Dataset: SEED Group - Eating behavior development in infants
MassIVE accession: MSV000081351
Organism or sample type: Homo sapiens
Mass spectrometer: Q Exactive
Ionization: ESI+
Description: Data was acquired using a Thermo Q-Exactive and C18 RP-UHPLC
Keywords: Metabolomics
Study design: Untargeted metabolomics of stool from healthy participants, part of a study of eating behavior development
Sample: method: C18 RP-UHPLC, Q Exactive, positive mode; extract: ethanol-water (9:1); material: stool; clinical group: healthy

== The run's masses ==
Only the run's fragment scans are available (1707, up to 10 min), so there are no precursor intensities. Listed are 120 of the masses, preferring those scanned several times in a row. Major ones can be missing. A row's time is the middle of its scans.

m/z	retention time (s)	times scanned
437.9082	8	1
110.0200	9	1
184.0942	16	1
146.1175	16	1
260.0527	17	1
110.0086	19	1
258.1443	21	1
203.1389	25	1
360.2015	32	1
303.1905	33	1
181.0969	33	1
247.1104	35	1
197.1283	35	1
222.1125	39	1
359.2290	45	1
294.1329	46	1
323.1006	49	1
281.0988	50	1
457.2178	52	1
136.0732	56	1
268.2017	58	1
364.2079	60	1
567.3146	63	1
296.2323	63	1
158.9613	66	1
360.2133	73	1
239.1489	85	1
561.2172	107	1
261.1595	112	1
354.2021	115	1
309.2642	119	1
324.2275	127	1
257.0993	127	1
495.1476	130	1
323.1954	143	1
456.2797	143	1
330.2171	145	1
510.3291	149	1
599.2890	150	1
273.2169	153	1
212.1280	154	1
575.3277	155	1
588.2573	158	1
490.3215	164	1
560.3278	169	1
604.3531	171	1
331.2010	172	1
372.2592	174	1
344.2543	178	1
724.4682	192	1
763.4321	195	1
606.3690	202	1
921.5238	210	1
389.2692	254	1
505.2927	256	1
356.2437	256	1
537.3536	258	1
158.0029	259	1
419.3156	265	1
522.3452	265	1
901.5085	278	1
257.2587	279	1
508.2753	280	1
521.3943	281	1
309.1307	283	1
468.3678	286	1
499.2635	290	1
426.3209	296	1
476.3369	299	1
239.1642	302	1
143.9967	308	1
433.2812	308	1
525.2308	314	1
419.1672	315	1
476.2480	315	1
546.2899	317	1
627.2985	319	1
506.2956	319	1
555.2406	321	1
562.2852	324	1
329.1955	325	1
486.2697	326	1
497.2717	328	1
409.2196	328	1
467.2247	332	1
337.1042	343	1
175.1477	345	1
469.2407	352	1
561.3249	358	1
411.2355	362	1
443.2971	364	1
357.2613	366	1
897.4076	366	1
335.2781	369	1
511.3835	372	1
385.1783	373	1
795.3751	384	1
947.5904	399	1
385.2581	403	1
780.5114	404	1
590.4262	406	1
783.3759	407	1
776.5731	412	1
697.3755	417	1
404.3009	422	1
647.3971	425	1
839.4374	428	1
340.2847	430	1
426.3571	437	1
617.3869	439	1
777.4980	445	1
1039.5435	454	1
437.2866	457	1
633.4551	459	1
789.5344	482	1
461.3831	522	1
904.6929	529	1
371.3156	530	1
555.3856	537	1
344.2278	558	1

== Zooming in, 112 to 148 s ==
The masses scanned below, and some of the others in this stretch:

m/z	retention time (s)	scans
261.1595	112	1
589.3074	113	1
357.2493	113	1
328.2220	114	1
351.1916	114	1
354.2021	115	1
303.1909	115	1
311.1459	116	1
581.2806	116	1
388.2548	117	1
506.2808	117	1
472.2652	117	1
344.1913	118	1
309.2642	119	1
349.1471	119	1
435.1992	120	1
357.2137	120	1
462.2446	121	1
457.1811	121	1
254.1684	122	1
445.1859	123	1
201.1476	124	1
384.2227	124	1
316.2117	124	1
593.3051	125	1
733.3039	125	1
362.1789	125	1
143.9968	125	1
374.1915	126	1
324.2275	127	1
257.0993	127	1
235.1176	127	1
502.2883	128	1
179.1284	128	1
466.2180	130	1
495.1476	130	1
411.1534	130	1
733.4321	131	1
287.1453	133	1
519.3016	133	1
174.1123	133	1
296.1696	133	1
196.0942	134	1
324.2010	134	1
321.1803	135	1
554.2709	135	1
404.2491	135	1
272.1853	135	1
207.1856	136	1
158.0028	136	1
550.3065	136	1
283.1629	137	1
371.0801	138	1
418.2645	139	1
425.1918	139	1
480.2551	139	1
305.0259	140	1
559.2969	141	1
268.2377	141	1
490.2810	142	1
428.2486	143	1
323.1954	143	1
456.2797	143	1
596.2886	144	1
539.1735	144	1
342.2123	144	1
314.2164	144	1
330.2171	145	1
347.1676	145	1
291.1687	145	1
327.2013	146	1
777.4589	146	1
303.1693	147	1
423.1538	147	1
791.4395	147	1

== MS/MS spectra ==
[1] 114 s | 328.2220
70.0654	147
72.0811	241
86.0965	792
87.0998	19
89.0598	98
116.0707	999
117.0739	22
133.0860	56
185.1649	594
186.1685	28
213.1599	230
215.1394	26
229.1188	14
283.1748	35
Likely formula C16H29N3O4 ([M+H]+, ion C16H30N3O4+). Likely class: Carboxylic acids and derivatives.
Possible structures for C16H29N3O4 [M+H]+ (probability): Ile-Val-Pro, CCC(C)C(N)C(=O)NC(C(=O)N1CCCC1C(=O)O)C(C)C, p=0.10 | Val-Ile-Pro, CCC(C)C(NC(=O)C(N)C(C)C)C(=O)N1CCCC1C(=O)O, p=0.08 | Leu-Val-Pro, CC(C)CC(N)C(=O)NC(C(=O)N1CCCC1C(=O)O)C(C)C, p=0.06 | Val-Leu-Pro, CC(C)CC(NC(=O)C(N)C(C)C)C(=O)N1CCCC1C(=O)O, p=0.04 | other, p=0.72

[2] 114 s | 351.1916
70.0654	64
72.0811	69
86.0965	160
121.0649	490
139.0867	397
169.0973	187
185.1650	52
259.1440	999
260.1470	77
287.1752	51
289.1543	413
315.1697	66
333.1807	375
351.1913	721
Tentative composition C18H27N2O5+.

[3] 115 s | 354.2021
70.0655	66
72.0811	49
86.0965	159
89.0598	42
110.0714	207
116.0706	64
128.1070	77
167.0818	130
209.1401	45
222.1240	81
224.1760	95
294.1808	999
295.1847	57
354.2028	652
Losses from the precursor: C2H4O2 to 294.1808. Tentative composition C17H28N3O5+.

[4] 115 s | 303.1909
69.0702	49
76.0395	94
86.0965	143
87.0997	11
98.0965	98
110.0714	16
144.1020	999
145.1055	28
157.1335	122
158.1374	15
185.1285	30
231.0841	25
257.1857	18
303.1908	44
Likely formula C14H26N2O5 ([M+H]+, ion C14H27N2O5+). Likely class: Carboxylic acids and derivatives.

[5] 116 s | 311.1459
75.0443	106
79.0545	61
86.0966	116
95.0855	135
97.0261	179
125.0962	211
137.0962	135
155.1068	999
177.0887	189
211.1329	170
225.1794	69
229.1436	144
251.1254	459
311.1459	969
Losses from the precursor: C2H4O2 to 251.1254. Low-mass fragments fit 155.1068 C9H15O2+, 137.0962 C9H13O+, 125.0962 C8H13O+, 95.0855 C7H11+, 86.0966 C5H12N+. No formula scored well. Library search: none.

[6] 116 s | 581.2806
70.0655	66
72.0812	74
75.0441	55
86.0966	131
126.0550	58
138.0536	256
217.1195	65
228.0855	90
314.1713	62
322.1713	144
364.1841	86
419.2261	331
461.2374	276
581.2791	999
Likely formula C25H42N4O10 ([M+Na]+, ion C25H42N4NaO10+).

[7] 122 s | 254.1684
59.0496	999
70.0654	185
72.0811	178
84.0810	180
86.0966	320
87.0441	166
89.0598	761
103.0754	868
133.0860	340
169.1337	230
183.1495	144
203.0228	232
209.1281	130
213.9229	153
Low-mass fragments fit 86.0966 C5H12N+, 84.0810 C5H10N+, 72.0811 C4H10N+, 70.0654 C4H8N+. No formula scored well. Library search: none.

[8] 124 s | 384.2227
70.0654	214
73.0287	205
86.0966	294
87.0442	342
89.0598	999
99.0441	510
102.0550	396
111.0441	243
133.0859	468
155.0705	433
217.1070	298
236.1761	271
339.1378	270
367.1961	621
Losses from the precursor: NH3 to 367.1961. Tentative composition C16H34NO9+.

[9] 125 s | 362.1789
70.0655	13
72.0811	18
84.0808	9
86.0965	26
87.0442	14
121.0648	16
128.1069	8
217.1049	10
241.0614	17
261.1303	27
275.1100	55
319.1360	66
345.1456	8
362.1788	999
Likely formula C14H29NO8 ([M+Na]+, ion C14H29NNaO8+). Likely class: Carboxylic acids and derivatives. Another ion of the same compound would help confirm this.

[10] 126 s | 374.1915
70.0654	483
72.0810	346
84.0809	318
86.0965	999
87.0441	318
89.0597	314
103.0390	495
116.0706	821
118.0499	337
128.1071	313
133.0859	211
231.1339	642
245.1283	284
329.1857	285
Likely formula C16H27N3O7 ([M+H]+, ion C16H28N3O7+). Likely class: Carboxylic acids and derivatives.

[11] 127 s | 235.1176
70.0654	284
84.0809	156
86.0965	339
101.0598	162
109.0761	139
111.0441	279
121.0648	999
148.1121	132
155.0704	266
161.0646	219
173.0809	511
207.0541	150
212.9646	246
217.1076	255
Losses from the precursor: H2O to 217.1076. Low-mass fragments fit 109.0761 C6H9N2+, 101.0598 C5H9O2+, 86.0965 C5H12N+, 84.0809 C5H10N+, 70.0654 C4H8N+. No formula scored well. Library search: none.

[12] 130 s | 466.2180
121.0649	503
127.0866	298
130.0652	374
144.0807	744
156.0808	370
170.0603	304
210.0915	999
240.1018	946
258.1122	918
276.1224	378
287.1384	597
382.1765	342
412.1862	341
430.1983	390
Likely formula C22H31N3O8 ([M+H]+, ion C22H32N3O8+). Likely class: Carboxylic acids and derivatives.

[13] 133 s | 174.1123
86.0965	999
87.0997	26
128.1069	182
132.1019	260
Losses from the precursor: C2H2O to 132.1019, CH2O2 to 128.1069. [M+H]+ of C8H15NO3; a weak lead is N-acetyl-l-leucine, CC(=O)NC(CC(C)C)C(=O)O or something close to it. Likely class: Carboxylic acids and derivatives.

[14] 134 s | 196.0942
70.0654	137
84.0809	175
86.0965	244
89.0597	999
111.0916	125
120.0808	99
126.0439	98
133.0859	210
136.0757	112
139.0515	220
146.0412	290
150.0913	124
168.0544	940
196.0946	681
Appears at about the same time as scan 13, and together they fit one molecule, C8H15NO3, as [M+H]+ there and [M+Na]+ here. That would make the ion C8H15NNaO3+.

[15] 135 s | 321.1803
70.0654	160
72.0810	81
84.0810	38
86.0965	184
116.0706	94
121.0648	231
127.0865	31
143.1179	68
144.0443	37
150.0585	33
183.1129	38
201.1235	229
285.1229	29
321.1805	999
Tentative composition C17H25N2O4+.

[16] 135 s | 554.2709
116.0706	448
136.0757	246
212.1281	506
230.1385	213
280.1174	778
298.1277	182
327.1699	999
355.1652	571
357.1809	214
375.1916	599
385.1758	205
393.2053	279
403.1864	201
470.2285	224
Likely formula C26H39N3O10 ([M+H]+, ion C26H40N3O10+). Likely class: Carboxylic acids and derivatives.
Possible structures for C26H39N3O10 [M+H]+ (probability): CC(C)CC(NC(=O)C(Cc1ccc(O)cc1)NCC(=O)C(O)C(O)C(O)CO)C(=O)N1CCCC1C(=O)O (in silico), p=0.07 | CCC(C)C(NC(=O)C(Cc1ccc(O)cc1)NCC(=O)C(O)C(O)C(O)CO)C(=O)N1CCCC1C(=O)O (in silico), p=0.05 | other, p=0.88

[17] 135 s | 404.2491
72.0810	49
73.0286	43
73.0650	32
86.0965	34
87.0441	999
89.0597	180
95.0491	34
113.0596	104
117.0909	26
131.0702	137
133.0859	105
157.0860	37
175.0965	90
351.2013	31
Composition C16H38NO10+; not identified further. Another ion of the same compound would help confirm this.

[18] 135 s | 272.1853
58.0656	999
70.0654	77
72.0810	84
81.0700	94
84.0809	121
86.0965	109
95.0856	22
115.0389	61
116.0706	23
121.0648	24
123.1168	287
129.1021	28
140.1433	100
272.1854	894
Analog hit: 2,2,6,6-Tetramethyl-4-piperidinyl methacrylate | C=C(C)C(=O)OC1CC(C)(C)NC(C)(C)C1 | [M+H]+ | delta +46.0055 | +CH2O2. Ion C14H26NO4+, neutral C14H25NO4. The scaffold is a hypothesis.

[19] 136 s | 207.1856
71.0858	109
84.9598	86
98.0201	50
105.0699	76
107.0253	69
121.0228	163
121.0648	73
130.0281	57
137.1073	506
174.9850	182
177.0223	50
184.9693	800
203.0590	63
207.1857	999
Likely formula C13H22N2 ([M+H]+, ion C13H23N2+).

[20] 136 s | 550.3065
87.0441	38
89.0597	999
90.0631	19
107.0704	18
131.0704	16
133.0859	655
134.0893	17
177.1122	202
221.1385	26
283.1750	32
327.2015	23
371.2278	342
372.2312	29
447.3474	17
Likely formula C22H44O14 ([M+NH4]+, ion C22H48NO14+). Likely class: Organooxygen compounds.
Possible structures for C22H44O14 [M+NH4]+ (probability): OCCOCCOCCOCCOCCOCCOCCOCCOC1OC(CO)C(O)C(O)C1O (in silico), p=0.20 | other, p=0.80

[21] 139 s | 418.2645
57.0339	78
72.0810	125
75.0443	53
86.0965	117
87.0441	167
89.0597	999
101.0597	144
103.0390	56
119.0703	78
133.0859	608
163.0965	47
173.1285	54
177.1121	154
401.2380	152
Likely formula C17H36O10 ([M+NH4]+, ion C17H40NO10+).

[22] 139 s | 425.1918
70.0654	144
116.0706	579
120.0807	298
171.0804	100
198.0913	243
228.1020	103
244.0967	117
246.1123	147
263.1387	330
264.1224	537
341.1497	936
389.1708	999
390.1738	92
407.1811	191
Likely formula C20H28N2O8 ([M+H]+, ion C20H29N2O8+). Likely class: Carboxylic acids and derivatives.
Possible structures for C20H28N2O8 [M+H]+ (probability): O=C(CNC(Cc1ccccc1)C(=O)N1CCCC1C(=O)O)C(O)C(O)C(O)CO (in silico), p=0.13 | O=C(O)C1CCCN1C(=O)C(Cc1ccccc1)NCC1(O)OC(CO)C(O)C1O (in silico), p=0.04 | other, p=0.83

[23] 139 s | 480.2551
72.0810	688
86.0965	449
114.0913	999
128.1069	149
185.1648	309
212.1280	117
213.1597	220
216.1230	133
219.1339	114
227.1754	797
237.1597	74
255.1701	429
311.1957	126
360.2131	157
Likely formula C20H37N3O10 ([M+H]+, ion C20H38N3O10+).

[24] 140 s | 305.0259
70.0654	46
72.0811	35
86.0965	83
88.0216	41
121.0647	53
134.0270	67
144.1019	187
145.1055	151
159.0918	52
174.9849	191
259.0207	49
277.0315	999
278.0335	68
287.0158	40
Losses from the precursor: CO to 277.0315. Low-mass fragments fit 121.0647 C8H9O+, 86.0965 C5H12N+. Formula candidates: C10H13N2O5S2+ 0.64. If right, neutral C10H12N2O5S2, [M+H]+. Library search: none.

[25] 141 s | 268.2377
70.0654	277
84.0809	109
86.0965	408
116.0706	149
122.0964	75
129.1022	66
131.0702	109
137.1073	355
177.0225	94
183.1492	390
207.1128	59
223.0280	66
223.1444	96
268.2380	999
Low-mass fragments fit 137.1073 C8H13N2+, 122.0964 C8H12N+, 86.0965 C5H12N+, 84.0809 C5H10N+, 70.0654 C4H8N+. Formula candidates: C15H30N3O+ 0.20. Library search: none.

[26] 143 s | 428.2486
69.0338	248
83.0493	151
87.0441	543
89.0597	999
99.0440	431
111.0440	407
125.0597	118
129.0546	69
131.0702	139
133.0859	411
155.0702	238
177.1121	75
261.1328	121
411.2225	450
Likely formula C18H34O10 ([M+NH4]+, ion C18H38NO10+).

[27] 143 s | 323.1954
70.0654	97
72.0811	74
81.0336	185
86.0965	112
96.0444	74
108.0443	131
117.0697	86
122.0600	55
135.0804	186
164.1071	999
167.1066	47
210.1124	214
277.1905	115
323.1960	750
Composition C17H27N2O4+; not identified further. Likely class: Carboxylic acids and derivatives.

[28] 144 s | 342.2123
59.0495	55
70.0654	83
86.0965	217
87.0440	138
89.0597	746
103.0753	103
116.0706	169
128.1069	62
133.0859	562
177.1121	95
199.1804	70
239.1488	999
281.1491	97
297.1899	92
Composition C14H32NO8+; not identified further.

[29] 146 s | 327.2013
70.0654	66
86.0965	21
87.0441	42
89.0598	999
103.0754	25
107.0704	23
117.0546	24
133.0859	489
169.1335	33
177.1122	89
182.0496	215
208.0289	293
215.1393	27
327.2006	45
Best structure, with high confidence: heptaethylene glycol, OCCOCCOCCOCCOCCOCCOCCO (C14H30O8, [M+H]+). Likely class: Organooxygen compounds.
Possible structures for C14H30O8 [M+H]+ (probability): heptaethylene glycol, OCCOCCOCCOCCOCCOCCOCCO, p=0.94 | other, p=0.06

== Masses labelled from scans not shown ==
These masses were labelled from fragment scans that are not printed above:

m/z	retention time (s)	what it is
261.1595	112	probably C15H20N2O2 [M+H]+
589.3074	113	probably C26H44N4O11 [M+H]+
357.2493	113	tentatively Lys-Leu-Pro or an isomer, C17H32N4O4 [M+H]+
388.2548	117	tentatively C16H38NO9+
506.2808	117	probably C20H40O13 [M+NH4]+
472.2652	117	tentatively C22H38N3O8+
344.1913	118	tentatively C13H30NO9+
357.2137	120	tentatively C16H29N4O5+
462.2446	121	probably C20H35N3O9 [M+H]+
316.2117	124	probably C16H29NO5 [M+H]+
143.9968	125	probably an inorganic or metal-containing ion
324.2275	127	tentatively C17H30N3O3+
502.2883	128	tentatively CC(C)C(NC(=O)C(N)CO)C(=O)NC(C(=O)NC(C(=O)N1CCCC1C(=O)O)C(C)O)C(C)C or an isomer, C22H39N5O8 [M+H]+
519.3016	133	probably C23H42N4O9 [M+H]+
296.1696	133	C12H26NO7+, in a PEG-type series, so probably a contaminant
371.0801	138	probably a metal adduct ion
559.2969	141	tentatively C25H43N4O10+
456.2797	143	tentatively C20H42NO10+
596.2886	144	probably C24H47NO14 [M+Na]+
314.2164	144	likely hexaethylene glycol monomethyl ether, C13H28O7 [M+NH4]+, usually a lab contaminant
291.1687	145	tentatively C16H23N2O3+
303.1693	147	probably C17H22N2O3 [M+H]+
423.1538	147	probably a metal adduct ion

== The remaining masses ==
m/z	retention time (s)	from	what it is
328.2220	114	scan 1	probably C16H29N3O4 [M+H]+
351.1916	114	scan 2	tentatively C18H27N2O5+
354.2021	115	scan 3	tentatively C17H28N3O5+
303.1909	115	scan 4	probably C14H26N2O5 [M+H]+
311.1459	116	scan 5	unlabelled
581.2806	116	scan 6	probably C25H42N4O10 [M+Na]+
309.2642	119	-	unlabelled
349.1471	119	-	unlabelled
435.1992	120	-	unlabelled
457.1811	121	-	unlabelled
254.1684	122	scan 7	unlabelled
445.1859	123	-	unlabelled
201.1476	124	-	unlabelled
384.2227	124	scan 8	tentatively C16H34NO9+, in a PEG-type series, so probably a contaminant
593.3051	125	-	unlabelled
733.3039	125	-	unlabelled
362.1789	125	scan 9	probably C14H29NO8 [M+Na]+
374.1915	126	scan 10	probably C16H27N3O7 [M+H]+
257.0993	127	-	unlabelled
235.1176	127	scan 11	unlabelled
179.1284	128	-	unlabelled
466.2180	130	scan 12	probably C22H31N3O8 [M+H]+
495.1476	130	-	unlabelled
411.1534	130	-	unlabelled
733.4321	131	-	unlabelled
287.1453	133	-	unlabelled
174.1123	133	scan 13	tentatively N-acetyl-l-leucine or an isomer, C8H15NO3 [M+H]+
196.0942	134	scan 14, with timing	probably [M+Na]+ of the molecule that gives 174.1123 (tentatively N-acetyl-l-leucine or an isomer)
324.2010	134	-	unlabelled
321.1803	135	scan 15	tentatively C17H25N2O4+
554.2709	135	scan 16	probably C26H39N3O10 [M+H]+
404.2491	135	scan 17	probably C16H38NO10+
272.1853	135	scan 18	probably C14H25NO4 [M+H]+
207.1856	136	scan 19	probably C13H22N2 [M+H]+
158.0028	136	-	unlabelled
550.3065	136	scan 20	probably C22H44O14 [M+NH4]+
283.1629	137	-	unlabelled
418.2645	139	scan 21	probably C17H36O10 [M+NH4]+
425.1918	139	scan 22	probably C20H28N2O8 [M+H]+
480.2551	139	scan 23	probably C20H37N3O10 [M+H]+
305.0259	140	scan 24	unlabelled
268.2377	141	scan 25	unlabelled
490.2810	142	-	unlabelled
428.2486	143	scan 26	probably C18H34O10 [M+NH4]+, in a PEG-type series, so probably a contaminant
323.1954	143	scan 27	C17H27N2O4+
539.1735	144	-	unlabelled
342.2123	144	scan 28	C14H32NO8+
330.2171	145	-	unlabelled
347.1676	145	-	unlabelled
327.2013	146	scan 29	heptaethylene glycol, C14H30O8 [M+H]+, usually a lab contaminant
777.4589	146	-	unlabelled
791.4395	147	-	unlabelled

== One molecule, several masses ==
- At 133 s, 2 masses probably come from one molecule, tentatively N-acetyl-l-leucine or an isomer (C8H15NO3): 174.1123 [M+H]+ and 196.0942 [M+Na]+.